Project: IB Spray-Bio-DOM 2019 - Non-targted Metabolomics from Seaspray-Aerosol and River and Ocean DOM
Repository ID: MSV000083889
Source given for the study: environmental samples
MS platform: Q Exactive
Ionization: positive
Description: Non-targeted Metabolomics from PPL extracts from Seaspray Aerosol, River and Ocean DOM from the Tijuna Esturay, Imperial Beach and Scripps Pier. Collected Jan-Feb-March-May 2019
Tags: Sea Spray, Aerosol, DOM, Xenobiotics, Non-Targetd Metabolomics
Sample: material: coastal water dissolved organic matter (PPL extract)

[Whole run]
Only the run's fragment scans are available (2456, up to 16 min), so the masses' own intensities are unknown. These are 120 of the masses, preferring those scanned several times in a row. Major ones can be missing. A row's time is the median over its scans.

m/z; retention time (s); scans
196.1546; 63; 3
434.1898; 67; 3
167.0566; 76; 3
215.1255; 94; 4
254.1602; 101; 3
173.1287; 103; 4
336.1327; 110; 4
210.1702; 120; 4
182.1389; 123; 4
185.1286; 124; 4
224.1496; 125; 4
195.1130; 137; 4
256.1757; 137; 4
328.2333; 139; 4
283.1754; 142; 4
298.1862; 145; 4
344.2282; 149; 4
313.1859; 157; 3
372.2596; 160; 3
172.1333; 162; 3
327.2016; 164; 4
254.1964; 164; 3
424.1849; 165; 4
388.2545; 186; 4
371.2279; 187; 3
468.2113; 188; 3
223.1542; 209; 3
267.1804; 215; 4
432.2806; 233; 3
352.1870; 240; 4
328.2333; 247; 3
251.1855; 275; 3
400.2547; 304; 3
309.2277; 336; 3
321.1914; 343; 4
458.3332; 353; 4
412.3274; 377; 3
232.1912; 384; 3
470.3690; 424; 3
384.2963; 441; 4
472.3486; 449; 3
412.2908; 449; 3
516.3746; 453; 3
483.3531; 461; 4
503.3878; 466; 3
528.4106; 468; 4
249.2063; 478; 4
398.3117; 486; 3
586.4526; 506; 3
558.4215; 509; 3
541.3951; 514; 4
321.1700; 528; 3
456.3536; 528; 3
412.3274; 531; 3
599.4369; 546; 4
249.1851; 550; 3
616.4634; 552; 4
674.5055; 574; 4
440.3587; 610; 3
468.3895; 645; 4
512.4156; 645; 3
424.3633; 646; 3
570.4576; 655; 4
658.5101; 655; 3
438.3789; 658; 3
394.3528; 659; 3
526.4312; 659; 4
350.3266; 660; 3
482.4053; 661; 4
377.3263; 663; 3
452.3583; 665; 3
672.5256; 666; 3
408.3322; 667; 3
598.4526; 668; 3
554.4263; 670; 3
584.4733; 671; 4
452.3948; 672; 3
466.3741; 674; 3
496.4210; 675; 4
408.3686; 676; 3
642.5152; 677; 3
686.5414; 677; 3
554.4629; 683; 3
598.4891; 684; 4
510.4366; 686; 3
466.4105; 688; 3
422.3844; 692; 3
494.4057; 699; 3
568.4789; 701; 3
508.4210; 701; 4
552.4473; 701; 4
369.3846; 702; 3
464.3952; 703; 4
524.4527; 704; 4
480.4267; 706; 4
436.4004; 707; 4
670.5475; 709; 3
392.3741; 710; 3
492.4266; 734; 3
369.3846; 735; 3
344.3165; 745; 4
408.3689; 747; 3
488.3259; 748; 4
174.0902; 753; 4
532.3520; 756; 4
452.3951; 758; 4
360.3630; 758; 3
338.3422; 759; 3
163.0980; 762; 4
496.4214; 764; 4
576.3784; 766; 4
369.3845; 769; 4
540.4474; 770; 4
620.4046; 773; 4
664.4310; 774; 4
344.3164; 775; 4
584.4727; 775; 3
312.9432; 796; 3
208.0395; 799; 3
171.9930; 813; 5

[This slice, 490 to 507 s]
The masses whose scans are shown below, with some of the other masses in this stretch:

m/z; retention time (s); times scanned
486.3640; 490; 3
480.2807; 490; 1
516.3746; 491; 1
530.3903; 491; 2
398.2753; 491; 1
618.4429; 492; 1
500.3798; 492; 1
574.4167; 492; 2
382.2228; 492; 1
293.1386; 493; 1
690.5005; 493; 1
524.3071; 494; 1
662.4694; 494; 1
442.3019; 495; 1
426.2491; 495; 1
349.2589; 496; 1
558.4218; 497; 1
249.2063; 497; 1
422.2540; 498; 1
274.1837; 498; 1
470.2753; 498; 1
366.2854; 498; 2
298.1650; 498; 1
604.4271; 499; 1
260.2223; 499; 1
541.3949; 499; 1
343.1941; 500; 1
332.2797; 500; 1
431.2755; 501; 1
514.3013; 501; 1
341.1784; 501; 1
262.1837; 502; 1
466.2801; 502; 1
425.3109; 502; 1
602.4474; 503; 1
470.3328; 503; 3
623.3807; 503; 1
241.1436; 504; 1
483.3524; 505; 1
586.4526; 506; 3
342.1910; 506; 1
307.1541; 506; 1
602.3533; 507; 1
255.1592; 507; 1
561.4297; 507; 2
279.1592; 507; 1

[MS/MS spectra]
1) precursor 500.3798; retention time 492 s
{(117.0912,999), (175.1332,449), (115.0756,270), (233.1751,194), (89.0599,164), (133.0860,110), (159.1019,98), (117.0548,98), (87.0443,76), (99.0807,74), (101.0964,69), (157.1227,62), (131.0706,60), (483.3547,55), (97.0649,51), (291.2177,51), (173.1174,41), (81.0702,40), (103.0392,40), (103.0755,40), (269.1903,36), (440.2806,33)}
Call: [M+NH4]+ of C24H50O9, probably PPG (8), CC(O)COC(C)COC(C)COC(C)COC(C)COC(C)COC(C)COC(C)CO.
Fragment ions:
  m/z 483.3547 C24H51O9+ loss of NH3
  m/z 233.1751 C12H25O4+
  m/z 175.1332 C9H19O3+
  m/z 173.1174 C9H17O3+
  m/z 159.1019 C8H15O3+
  m/z 157.1227 C9H17O2+
  m/z 131.0706 C6H11O3+
  m/z 117.0912 C6H13O2+
  m/z 117.0548 C5H9O3+
  m/z 115.0756 C6H11O2+
  m/z 103.0755 C5H11O2+ (*C(C)OCC(C)O)
  m/z 103.0392 C4H7O3+
  m/z 101.0964 C6H13O+
  m/z 99.0807 C6H11O+
  m/z 97.0649 C6H9O+
  m/z 89.0599 C4H9O2+ (*COC(C)CO)
  m/z 87.0443 C4H7O2+
  m/z 81.0702 C6H9+
Candidates for C24H50O9 [M+NH4]+, with the chance of each:
  PPG (8), CC(O)COC(C)COC(C)COC(C)COC(C)COC(C)COC(C)COC(C)CO 0.73
  OCCCOCCCOCCCOCCCOCCCOCCCOCCCOCCCO 0.05
  CC(O)COC(C)COC(C)COC(C)COCC(C)OCC(C)OCC(C)OCC(C)O 0.04
  other 0.18

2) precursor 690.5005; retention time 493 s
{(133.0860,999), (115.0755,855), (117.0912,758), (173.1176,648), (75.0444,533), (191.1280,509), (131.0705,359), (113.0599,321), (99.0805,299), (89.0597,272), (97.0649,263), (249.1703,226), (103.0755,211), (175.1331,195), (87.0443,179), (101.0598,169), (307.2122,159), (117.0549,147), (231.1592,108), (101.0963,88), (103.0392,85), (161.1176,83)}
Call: C33H72NO13+; most likely C33H68O13 as [M+NH4]+. No structure assigned.
Fragment ions:
  m/z 307.2122 C15H31O6+
  m/z 249.1703 C12H25O5+
  m/z 231.1592 C12H23O4+
  m/z 191.1280 C9H19O4+
  m/z 175.1331 C9H19O3+
  m/z 173.1176 C9H17O3+
  m/z 161.1176 C8H17O3+
  m/z 131.0705 C6H11O3+
  m/z 117.0912 C6H13O2+
  m/z 117.0549 C5H9O3+
  m/z 115.0755 C6H11O2+
  m/z 113.0599 C6H9O2+
  m/z 103.0755 C5H11O2+
  m/z 103.0392 C4H7O3+
  m/z 101.0963 C6H13O+
  m/z 101.0598 C5H9O2+
  m/z 99.0805 C6H11O+
  m/z 97.0649 C6H9O+
  m/z 89.0597 C4H9O2+
  m/z 87.0443 C4H7O2+
  m/z 75.0444 C3H7O2+

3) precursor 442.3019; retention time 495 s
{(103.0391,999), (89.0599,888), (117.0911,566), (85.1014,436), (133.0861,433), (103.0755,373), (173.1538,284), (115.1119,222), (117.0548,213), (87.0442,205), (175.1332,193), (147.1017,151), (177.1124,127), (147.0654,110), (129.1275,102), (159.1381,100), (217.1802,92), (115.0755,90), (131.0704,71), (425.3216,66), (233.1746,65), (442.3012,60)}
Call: [M+NH4]+ of C20H40O9; best candidate, uncertain: CCCCCCOCCOCCOCCOCCOCCOCCOCC(=O)O.
Fragment ions:
  m/z 442.3012 C20H44NO9+ precursor
  m/z 233.1746 C12H25O4+
  m/z 217.1802 C12H25O3+
  m/z 177.1124 C8H17O4+
  m/z 175.1332 C9H19O3+
  m/z 173.1538 C10H21O2+
  m/z 159.1381 C9H19O2+
  m/z 147.1017 C7H15O3+
  m/z 147.0654 C6H11O4+
  m/z 131.0704 C6H11O3+
  m/z 129.1275 C8H17O+
  m/z 117.0911 C6H13O2+
  m/z 117.0548 C5H9O3+
  m/z 115.1119 C7H15O+
  m/z 115.0755 C6H11O2+
  m/z 103.0755 C5H11O2+
  m/z 103.0391 C4H7O3+
  m/z 89.0599 C4H9O2+
  m/z 87.0442 C4H7O2+
  m/z 85.1014 C6H13+
Candidates for C20H40O9 [M+NH4]+, with the chance of each:
  CCCCCCOCCOCCOCCOCCOCCOCCOCC(=O)O 0.56
  other 0.44

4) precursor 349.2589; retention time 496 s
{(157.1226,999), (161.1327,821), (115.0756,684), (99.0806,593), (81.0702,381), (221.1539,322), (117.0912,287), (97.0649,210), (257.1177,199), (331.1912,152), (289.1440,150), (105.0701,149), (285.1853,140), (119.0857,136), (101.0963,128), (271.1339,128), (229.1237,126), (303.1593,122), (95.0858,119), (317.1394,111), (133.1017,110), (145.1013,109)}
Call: Ion formula probably C18H37O6+. This scan alone may not settle the call.
Fragment ions:
  m/z 161.1327 C12H17+
  m/z 157.1226 C9H17O2+
  m/z 145.1013 C11H13+
  m/z 119.0857 C9H11+
  m/z 117.0912 C6H13O2+
  m/z 115.0756 C6H11O2+
  m/z 105.0701 C8H9+
  m/z 101.0963 C6H13O+
  m/z 99.0806 C6H11O+
  m/z 97.0649 C6H9O+
  m/z 95.0858 C7H11+
  m/z 81.0702 C6H9+

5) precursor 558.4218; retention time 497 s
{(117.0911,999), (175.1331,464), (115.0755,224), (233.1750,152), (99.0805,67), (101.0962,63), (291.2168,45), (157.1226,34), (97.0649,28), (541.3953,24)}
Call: [M+NH4]+ of C27H56O10; best candidate, uncertain: PPG (9), CC(O)COC(C)COC(C)COC(C)COC(C)COC(C)COC(C)COC(C)COC(C)CO.
Fragment ions:
  m/z 291.2168 C15H31O5+
  m/z 233.1750 C12H25O4+
  m/z 175.1331 C9H19O3+
  m/z 117.0911 C6H13O2+
  m/z 115.0755 C6H11O2+
  m/z 101.0962 C6H13O+
  m/z 99.0805 C6H11O+
Candidates for C27H56O10 [M+NH4]+, with the chance of each:
  PPG (9), CC(O)COC(C)COC(C)COC(C)COC(C)COC(C)COC(C)COC(C)COC(C)CO 0.67
  other 0.33

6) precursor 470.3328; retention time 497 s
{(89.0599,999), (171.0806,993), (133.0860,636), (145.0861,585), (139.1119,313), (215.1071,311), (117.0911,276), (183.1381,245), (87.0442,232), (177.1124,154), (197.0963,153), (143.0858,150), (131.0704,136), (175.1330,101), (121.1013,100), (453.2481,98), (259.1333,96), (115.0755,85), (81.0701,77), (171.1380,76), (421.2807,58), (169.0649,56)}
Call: C22H48NO9+; most likely C22H44O9 as [M+NH4]+. No structure assigned. Likely class: Fatty Acyls. This scan alone may not settle the call.
Fragment ions:
  m/z 421.2807 C21H41O8+
  m/z 215.1071 C14H15O2+
  m/z 197.0963 C14H13O+
  m/z 183.1381 C11H19O2+
  m/z 177.1124 C8H17O4+
  m/z 175.1330 C9H19O3+
  m/z 171.1380 C10H19O2+
  m/z 171.0806 C12H11O+
  m/z 169.0649 C12H9O+
  m/z 145.0861 C7H13O3+
  m/z 143.0858 C11H11+
  m/z 139.1119 C9H15O+
  m/z 131.0704 C6H11O3+
  m/z 121.1013 C9H13+
  m/z 117.0911 C6H13O2+
  m/z 115.0755 C6H11O2+
  m/z 89.0599 C4H9O2+
  m/z 87.0442 C4H7O2+
  m/z 81.0701 C6H9+

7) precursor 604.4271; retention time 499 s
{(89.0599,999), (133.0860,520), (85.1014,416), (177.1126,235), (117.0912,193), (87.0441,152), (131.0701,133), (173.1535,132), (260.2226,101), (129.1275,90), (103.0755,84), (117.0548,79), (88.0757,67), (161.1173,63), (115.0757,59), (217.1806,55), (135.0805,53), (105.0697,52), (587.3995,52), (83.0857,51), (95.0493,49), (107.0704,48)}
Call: C28H62NO12+; most likely C28H58O12 as [M+NH4]+. No structure assigned.
Fragment ions:
  m/z 587.3995 C28H59O12+ loss of NH3
  m/z 260.2226 C14H30NO3+
  m/z 217.1806 C12H25O3+
  m/z 177.1126 C8H17O4+
  m/z 173.1535 C10H21O2+
  m/z 161.1173 C8H17O3+
  m/z 135.0805 C9H11O+
  m/z 131.0701 C6H11O3+
  m/z 129.1275 C8H17O+
  m/z 117.0912 C6H13O2+
  m/z 117.0548 C5H9O3+
  m/z 115.0757 C6H11O2+
  m/z 107.0704 C4H11O3+
  m/z 105.0697 C8H9+
  m/z 103.0755 C5H11O2+
  m/z 95.0493 C6H7O+
  m/z 89.0599 C4H9O2+
  m/z 87.0441 C4H7O2+
  m/z 85.1014 C6H13+
  m/z 83.0857 C6H11+
Candidates for C28H58O12 [M+NH4]+, with the chance of each:
  CCCCCCOCCOCCOCCOCCOCCOCCOCCOCCOCCOCCOCCO 0.49
  CCC(C)CCOCCOCCOCCOCCOCCOCCOCCOCCOCCOCCOCCO (in silico) 0.04
  other 0.47

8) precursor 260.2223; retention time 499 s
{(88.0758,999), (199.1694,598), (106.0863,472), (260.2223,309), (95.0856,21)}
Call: [M+H]+ of C14H29NO3, probably N,N-bis(2-hydroxyethyl)decanamide, CCCCCCCCCC(=O)N(CCO)CCO. Likely class: Fatty Acyls.
Fragment ions:
  m/z 260.2223 C14H30NO3+ precursor
  m/z 199.1694 C12H23O2+ loss of C2H7NO
  m/z 106.0863 C4H12NO2+ (*N(CCO)CCO)
  m/z 88.0758 C4H10NO+
Candidates for C14H29NO3 [M+H]+, with the chance of each:
  N,N-bis(2-hydroxyethyl)decanamide, CCCCCCCCCC(=O)N(CCO)CCO 0.77
  other 0.23

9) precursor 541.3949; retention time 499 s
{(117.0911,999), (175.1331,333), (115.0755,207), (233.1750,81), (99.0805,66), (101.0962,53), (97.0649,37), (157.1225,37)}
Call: Appears at about the same time as scan 5, and the two masses fit one molecule, C27H56O10, as [M+NH4]+ there and [M+H]+ here. [M+H]+ of C27H56O10; best candidate, uncertain: PPG (9), CC(O)COC(C)COC(C)COC(C)COC(C)COC(C)COC(C)COC(C)COC(C)CO. Likely class: Organooxygen compounds.
Fragment ions:
  m/z 233.1750 C12H25O4+
  m/z 175.1331 C9H19O3+
  m/z 117.0911 C6H13O2+
  m/z 115.0755 C6H11O2+
  m/z 101.0962 C6H13O+
  m/z 99.0805 C6H11O+
Candidates for C27H56O10 [M+H]+, with the chance of each:
  PPG (9), CC(O)COC(C)COC(C)COC(C)COC(C)COC(C)COC(C)COC(C)COC(C)CO 0.67
  other 0.33

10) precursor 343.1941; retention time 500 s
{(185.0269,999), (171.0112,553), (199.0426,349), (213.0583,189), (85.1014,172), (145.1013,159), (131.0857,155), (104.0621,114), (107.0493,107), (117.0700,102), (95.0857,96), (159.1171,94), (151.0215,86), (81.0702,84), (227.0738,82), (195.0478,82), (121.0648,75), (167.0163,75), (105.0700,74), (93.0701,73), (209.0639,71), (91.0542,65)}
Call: C18H31O4S+; most likely C18H30O4S as [M+H]+. No structure assigned.
Fragment ions:
  m/z 227.0738 C11H15O3S+
  m/z 213.0583 C10H13O3S+
  m/z 199.0426 C9H11O3S+
  m/z 185.0269 C8H9O3S+
  m/z 171.0112 C7H7O3S+
  m/z 167.0163 C8H7O2S+
  m/z 159.1171 C12H15+
  m/z 151.0215 C8H7OS+
  m/z 145.1013 C11H13+
  m/z 131.0857 C10H11+
  m/z 121.0648 C8H9O+
  m/z 117.0700 C9H9+
  m/z 107.0493 C7H7O+
  m/z 105.0700 C8H9+
  m/z 104.0621 C8H8+•
  m/z 95.0857 C7H11+
  m/z 93.0701 C7H9+
  m/z 91.0542 C7H7+
  m/z 85.1014 C6H13+
  m/z 81.0702 C6H9+
Candidates for C18H30O4S [M+H]+, with the chance of each:
  O=S(=O)(O)c1ccc(CCCCCCCCCCCCO)cc1 (in silico) 0.13
  other 0.87

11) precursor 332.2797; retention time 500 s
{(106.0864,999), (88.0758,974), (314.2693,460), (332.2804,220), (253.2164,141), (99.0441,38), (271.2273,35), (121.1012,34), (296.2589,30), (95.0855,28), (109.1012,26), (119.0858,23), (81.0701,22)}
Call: Level 3: related to the [M+H]+ ion of 3-hydroxytetradecanoyl GABA, CCCCCCCCCCCC(O)CC(=O)NCCCC(=O)O, with +H2 (+2.0157 Da). Ion C18H38NO4+, neutral C18H37NO4. Suggests two more hydrogens (a reduced form). Treat the relationship as a lead only.
Fragment ions:
  m/z 332.2804 C18H38NO4+ precursor
  m/z 314.2693 C18H36NO3+ loss of H2O
  m/z 296.2589 C18H34NO2+ loss of 2 H2O
  m/z 121.1012 C9H13+
  m/z 109.1012 C8H13+
  m/z 106.0864 C4H12NO2+
  m/z 95.0855 C7H11+
  m/z 88.0758 C4H10NO+
  m/z 81.0701 C6H9+

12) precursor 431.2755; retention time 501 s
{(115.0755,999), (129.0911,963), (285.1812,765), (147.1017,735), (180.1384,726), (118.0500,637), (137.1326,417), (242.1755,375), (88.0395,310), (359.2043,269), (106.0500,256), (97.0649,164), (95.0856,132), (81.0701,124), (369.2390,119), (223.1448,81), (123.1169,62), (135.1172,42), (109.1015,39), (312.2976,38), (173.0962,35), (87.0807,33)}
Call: C21H39N2O7+; most likely C21H38N2O7 as [M+H]+. No structure assigned.
Fragment ions:
  m/z 369.2390 C19H33N2O5+ loss of C2H6O2
  m/z 285.1812 C14H25N2O4+
  m/z 242.1755 C13H24NO3+
  m/z 223.1448 C12H19N2O2+
  m/z 180.1384 C11H18NO+
  m/z 147.1017 C7H15O3+
  m/z 137.1326 C10H17+
  m/z 135.1172 C10H15+
  m/z 129.0911 C7H13O2+
  m/z 123.1169 C9H15+
  m/z 118.0500 C4H8NO3+
  m/z 115.0755 C6H11O2+
  m/z 106.0500 C3H8NO3+
  m/z 97.0649 C6H9O+
  m/z 95.0856 C7H11+
  m/z 88.0395 C3H6NO2+
  m/z 81.0701 C6H9+

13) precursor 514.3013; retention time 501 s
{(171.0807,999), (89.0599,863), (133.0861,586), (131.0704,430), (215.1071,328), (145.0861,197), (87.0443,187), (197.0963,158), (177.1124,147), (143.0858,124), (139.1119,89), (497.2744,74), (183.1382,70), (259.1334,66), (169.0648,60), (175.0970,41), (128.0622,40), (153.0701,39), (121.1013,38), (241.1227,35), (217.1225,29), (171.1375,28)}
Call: C26H44NO9+; most likely C26H40O9 as [M+NH4]+. No structure assigned. Likely class: Naphthalenes.
Fragment ions:
  m/z 497.2744 C26H41O9+ loss of NH3
  m/z 259.1334 C16H19O3+
  m/z 215.1071 C14H15O2+
  m/z 197.0963 C14H13O+
  m/z 183.1382 C11H19O2+
  m/z 177.1124 C8H17O4+
  m/z 175.0970 C8H15O4+
  m/z 171.0807 C12H11O+
  m/z 169.0648 C12H9O+
  m/z 145.0861 C7H13O3+
  m/z 143.0858 C11H11+
  m/z 139.1119 C9H15O+
  m/z 131.0704 C6H11O3+
  m/z 89.0599 C4H9O2+
  m/z 87.0443 C4H7O2+

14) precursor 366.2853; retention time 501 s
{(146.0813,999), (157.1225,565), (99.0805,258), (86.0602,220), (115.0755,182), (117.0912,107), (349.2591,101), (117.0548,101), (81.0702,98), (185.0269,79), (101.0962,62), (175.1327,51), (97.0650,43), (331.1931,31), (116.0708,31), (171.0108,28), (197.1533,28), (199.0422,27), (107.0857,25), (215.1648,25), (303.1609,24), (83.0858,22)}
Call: Ion formula C18H40NO6+; adduct and structure open.
Fragment ions:
  m/z 349.2591 C18H37O6+ loss of NH3
  m/z 175.1327 C9H19O3+
  m/z 157.1225 C9H17O2+
  m/z 117.0912 C6H13O2+
  m/z 117.0548 C5H9O3+
  m/z 115.0755 C6H11O2+
  m/z 101.0962 C6H13O+
  m/z 99.0805 C6H11O+
  m/z 97.0650 C6H9O+
  m/z 81.0702 C6H9+

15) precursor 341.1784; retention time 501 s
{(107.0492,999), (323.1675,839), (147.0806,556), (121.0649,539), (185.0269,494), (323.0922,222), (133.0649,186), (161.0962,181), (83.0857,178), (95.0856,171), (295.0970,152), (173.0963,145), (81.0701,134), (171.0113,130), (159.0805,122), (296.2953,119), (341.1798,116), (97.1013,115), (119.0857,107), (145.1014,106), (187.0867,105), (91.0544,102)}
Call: Ion formula probably C18H29O4S+.
Fragment ions:
  m/z 341.1798 C18H29O4S+ precursor
  m/z 323.1675 C18H27O3S+ loss of H2O
  m/z 185.0269 C8H9O3S+
  m/z 173.0963 C12H13O+
  m/z 171.0113 C7H7O3S+
  m/z 161.0962 C11H13O+
  m/z 159.0805 C11H11O+
  m/z 147.0806 C10H11O+
  m/z 145.1014 C11H13+
  m/z 133.0649 C9H9O+
  m/z 121.0649 C8H9O+
  m/z 119.0857 C9H11+
  m/z 107.0492 C7H7O+
  m/z 97.1013 C7H13+
  m/z 95.0856 C7H11+
  m/z 91.0544 C7H7+
  m/z 83.0857 C6H11+
  m/z 81.0701 C6H9+

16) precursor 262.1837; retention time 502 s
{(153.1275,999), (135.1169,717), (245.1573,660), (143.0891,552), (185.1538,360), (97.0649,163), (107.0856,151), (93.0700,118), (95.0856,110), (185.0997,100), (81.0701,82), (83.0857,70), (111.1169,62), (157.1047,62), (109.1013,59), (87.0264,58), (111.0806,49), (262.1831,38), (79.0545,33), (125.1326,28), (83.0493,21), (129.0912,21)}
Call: Best formula C13H27NO2S as [M+H]+; not identified further.
Fragment ions:
  m/z 262.1831 C13H28NO2S+ precursor
  m/z 245.1573 C13H25O2S+ loss of NH3
  m/z 185.1538 C11H21O2+ loss of C2H7NS
  m/z 185.0997 C10H17OS+
  m/z 157.1047 C9H17S+
  m/z 153.1275 C10H17O+
  m/z 143.0891 C8H15S+
  m/z 135.1169 C10H15+
  m/z 111.1169 C8H15+
  m/z 111.0806 C7H11O+
  m/z 109.1013 C8H13+
  m/z 107.0856 C8H11+
  m/z 97.0649 C6H9O+
  m/z 95.0856 C7H11+
  m/z 93.0700 C7H9+
  m/z 87.0264 C4H7S+
  m/z 83.0857 C6H11+
  m/z 81.0701 C6H9+

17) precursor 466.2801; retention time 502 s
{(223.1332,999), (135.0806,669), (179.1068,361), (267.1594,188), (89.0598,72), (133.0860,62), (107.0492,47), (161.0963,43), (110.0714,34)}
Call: C25H40NO7+; most likely C25H36O7 as [M+NH4]+. No structure assigned.
Fragment ions:
  m/z 267.1594 C15H23O4+
  m/z 223.1332 C13H19O3+
  m/z 179.1068 C11H15O2+
  m/z 161.0963 C11H13O+
  m/z 135.0806 C9H11O+
  m/z 107.0492 C7H7O+
Candidates for C25H36O7 [M+NH4]+, with the chance of each:
  CC(C)(c1ccc(OCCOCCO)cc1)c1ccc(OCCOCCOCCO)cc1 (in silico) 0.21
  other 0.79

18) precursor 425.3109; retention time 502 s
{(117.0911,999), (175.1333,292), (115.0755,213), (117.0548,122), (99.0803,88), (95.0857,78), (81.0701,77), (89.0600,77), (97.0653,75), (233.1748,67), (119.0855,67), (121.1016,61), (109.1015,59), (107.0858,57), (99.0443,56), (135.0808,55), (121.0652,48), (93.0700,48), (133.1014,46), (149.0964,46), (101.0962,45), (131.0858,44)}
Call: Likely PPG (7), CC(O)COC(C)COC(C)COC(C)COC(C)COC(C)COC(C)CO or a close isomer (C21H44O8, [M+H]+). Likely class: Organooxygen compounds.
Fragment ions:
  m/z 233.1748 C12H25O4+
  m/z 175.1333 C9H19O3+
  m/z 149.0964 C10H13O+
  m/z 135.0808 C9H11O+
  m/z 131.0858 C10H11+
  m/z 121.1016 C9H13+
  m/z 121.0652 C8H9O+
  m/z 119.0855 C9H11+
  m/z 117.0911 C6H13O2+
  m/z 117.0548 C5H9O3+
  m/z 115.0755 C6H11O2+
  m/z 109.1015 C8H13+
  m/z 107.0858 C8H11+
  m/z 101.0962 C6H13O+
  m/z 99.0803 C6H11O+
  m/z 99.0443 C5H7O2+
  m/z 97.0653 C6H9O+
  m/z 95.0857 C7H11+
  m/z 93.0700 C7H9+
  m/z 89.0600 C4H9O2+
  m/z 81.0701 C6H9+
Candidates for C21H44O8 [M+H]+, with the chance of each:
  PPG (7), CC(O)COC(C)COC(C)COC(C)COC(C)COC(C)COC(C)CO 0.29
  CC(O)COCC(C)OCC(C)OCC(C)OCC(C)OCC(C)OCC(C)O 0.05
  OCCCOCCCOCCCOCCCOCCCOCCCOCCCO 0.04
  other 0.62

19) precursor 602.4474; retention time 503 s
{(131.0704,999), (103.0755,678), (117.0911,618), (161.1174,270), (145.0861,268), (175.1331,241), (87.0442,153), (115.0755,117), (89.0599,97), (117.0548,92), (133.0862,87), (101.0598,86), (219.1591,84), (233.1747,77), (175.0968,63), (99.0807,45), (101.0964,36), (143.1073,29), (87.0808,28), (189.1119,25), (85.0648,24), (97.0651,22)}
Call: C29H64NO11+; most likely C29H60O11 as [M+NH4]+. No structure assigned.
Fragment ions:
  m/z 233.1747 C12H25O4+
  m/z 219.1591 C11H23O4+
  m/z 175.1331 C9H19O3+
  m/z 175.0968 C8H15O4+
  m/z 161.1174 C8H17O3+
  m/z 145.0861 C7H13O3+
  m/z 131.0704 C6H11O3+
  m/z 117.0911 C6H13O2+
  m/z 117.0548 C5H9O3+
  m/z 115.0755 C6H11O2+
  m/z 103.0755 C5H11O2+
  m/z 101.0598 C5H9O2+
  m/z 99.0807 C6H11O+
  m/z 89.0599 C4H9O2+
  m/z 87.0442 C4H7O2+

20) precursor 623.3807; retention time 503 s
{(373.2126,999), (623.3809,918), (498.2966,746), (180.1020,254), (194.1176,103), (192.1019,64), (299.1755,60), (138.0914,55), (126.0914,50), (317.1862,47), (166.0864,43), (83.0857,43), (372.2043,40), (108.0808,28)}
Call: C35H51N4O6+; most likely C35H50N4O6 as [M+H]+. No structure assigned.
Fragment ions:
  m/z 623.3809 C35H51N4O6+ precursor
  m/z 498.2966 C28H40N3O5+
  m/z 373.2126 C21H29N2O4+
  m/z 317.1862 C18H25N2O3+
  m/z 299.1755 C18H23N2O2+
  m/z 194.1176 C11H16NO2+
  m/z 192.1019 C11H14NO2+
  m/z 180.1020 C10H14NO2+
  m/z 166.0864 C9H12NO2+
  m/z 138.0914 C8H12NO+
  m/z 126.0914 C7H12NO+
  m/z 83.0857 C6H11+

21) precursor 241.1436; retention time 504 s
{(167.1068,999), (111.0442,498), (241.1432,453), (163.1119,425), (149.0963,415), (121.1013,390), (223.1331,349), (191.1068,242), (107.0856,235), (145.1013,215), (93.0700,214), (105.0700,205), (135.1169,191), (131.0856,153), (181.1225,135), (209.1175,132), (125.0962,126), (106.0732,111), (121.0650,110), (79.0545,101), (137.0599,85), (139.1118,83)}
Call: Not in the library, but it fragments like Methyl jasmonate (CCC=CCC1C(=O)CCC1CC(=O)OC) offset by +15.9949 = +O. Formula C13H20O4, [M+H]+. The scaffold is a hypothesis.
Fragment ions:
  m/z 241.1432 C13H21O4+ precursor
  m/z 223.1331 C13H19O3+ loss of H2O
  m/z 209.1175 C12H17O3+ loss of CH4O
  m/z 191.1068 C12H15O2+
  m/z 181.1225 C11H17O2+ loss of C2H4O2
  m/z 167.1068 C10H15O2+ loss of C3H6O2
  m/z 163.1119 C11H15O+ loss of C2H6O3
  m/z 149.0963 C10H13O+ loss of C3H8O3
  m/z 139.1118 C9H15O+
  m/z 137.0599 C8H9O2+
  m/z 131.0856 C10H11+
  m/z 125.0962 C8H13O+
  m/z 121.1013 C9H13+
  m/z 121.0650 C8H9O+
  m/z 111.0442 C6H7O2+
  m/z 107.0856 C8H11+
  m/z 105.0700 C8H9+
  m/z 93.0700 C7H9+
  m/z 79.0545 C6H7+

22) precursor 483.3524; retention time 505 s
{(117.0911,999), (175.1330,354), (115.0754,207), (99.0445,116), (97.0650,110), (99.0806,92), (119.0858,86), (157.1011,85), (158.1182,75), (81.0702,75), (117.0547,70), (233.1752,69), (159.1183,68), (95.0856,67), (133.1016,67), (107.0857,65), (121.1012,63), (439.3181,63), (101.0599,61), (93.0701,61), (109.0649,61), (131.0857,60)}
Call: Likely PPG (8), CC(O)COC(C)COC(C)COC(C)COC(C)COC(C)COC(C)COC(C)CO or a close isomer (C24H50O9, [M+H]+). Likely class: Organooxygen compounds.
Fragment ions:
  m/z 233.1752 C12H25O4+
  m/z 175.1330 C9H19O3+
  m/z 157.1011 C12H13+
  m/z 131.0857 C10H11+
  m/z 121.1012 C9H13+
  m/z 119.0858 C9H11+
  m/z 117.0911 C6H13O2+
  m/z 117.0547 C5H9O3+
  m/z 115.0754 C6H11O2+
  m/z 109.0649 C7H9O+
  m/z 107.0857 C8H11+
  m/z 101.0599 C5H9O2+
  m/z 99.0806 C6H11O+
  m/z 99.0445 C5H7O2+
  m/z 97.0650 C6H9O+
  m/z 95.0856 C7H11+
  m/z 93.0701 C7H9+
  m/z 81.0702 C6H9+
Candidates for C24H50O9 [M+H]+, with the chance of each:
  PPG (8), CC(O)COC(C)COC(C)COC(C)COC(C)COC(C)COC(C)COC(C)CO 0.31
  CC(O)COC(C)COC(C)COC(C)COCC(C)OCC(C)OCC(C)OCC(C)O 0.06
  other 0.63

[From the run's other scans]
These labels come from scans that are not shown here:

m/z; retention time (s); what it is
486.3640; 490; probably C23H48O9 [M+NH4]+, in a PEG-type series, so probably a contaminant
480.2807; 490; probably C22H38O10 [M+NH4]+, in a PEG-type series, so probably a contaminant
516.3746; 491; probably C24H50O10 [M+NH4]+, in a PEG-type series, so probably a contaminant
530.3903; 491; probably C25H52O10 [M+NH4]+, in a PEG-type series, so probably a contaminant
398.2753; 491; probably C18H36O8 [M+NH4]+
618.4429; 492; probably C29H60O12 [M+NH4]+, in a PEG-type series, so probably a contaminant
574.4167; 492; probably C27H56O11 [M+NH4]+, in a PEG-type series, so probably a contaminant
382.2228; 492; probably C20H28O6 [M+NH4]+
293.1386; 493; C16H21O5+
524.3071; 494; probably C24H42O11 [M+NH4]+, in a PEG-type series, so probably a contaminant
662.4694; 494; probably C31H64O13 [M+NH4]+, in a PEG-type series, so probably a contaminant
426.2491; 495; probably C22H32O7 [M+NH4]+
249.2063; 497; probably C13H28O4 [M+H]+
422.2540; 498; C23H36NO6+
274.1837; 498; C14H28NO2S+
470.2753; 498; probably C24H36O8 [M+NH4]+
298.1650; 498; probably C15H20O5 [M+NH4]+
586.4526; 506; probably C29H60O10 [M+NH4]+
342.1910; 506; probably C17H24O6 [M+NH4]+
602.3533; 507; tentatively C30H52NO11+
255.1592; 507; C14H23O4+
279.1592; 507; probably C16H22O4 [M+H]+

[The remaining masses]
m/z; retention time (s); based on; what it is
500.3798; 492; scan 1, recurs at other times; likely PPG (8), C24H50O9 [M+NH4]+, usually a lab contaminant (perhaps background, or a peak's tail)
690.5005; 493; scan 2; probably C33H68O13 [M+NH4]+
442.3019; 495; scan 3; tentatively CCCCCCOCCOCCOCCOCCOCCOCCOCC(=O)O, C20H40O9 [M+NH4]+, usually a lab contaminant
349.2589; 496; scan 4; tentatively C18H37O6+
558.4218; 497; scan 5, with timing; probably [M+NH4]+ of the molecule that gives 541.3949 (tentatively PPG (9)), usually a lab contaminant
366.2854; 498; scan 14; C18H40NO6+
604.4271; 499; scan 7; probably C28H58O12 [M+NH4]+
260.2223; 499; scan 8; likely N,N-bis(2-hydroxyethyl)decanamide, C14H29NO3 [M+H]+, usually a lab contaminant
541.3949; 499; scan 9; tentatively PPG (9), C27H56O10 [M+H]+, usually a lab contaminant
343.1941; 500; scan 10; probably C18H30O4S [M+H]+
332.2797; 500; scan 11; probably C18H37NO4 [M+H]+
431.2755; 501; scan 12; probably C21H38N2O7 [M+H]+
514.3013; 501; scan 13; probably C26H40O9 [M+NH4]+
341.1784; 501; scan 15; tentatively C18H29O4S+
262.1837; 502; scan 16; probably C13H27NO2S [M+H]+
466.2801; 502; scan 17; probably C25H36O7 [M+NH4]+
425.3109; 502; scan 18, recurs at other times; likely PPG (7) or an isomer, C21H44O8 [M+H]+, usually a lab contaminant (perhaps background, or a peak's tail)
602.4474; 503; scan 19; probably C29H60O11 [M+NH4]+
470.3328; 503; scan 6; probably C22H44O9 [M+NH4]+
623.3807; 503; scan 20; probably C35H50N4O6 [M+H]+
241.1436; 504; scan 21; probably C13H20O4 [M+H]+
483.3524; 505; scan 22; likely PPG (8) or an isomer, C24H50O9 [M+H]+, usually a lab contaminant
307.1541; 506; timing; probably [M+H-H2O]+ of the molecule that gives 342.1910 (C17H24O6)
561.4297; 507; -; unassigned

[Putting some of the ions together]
- At 499 s, 2 masses probably come from one molecule, tentatively PPG (9) (C27H56O10), usually a lab contaminant: 541.3949 [M+H]+ and 558.4218 [M+NH4]+.
- At 506 s, 2 masses probably come from one molecule, C17H24O6: 342.1910 [M+NH4]+ and 307.1541 [M+H-H2O]+.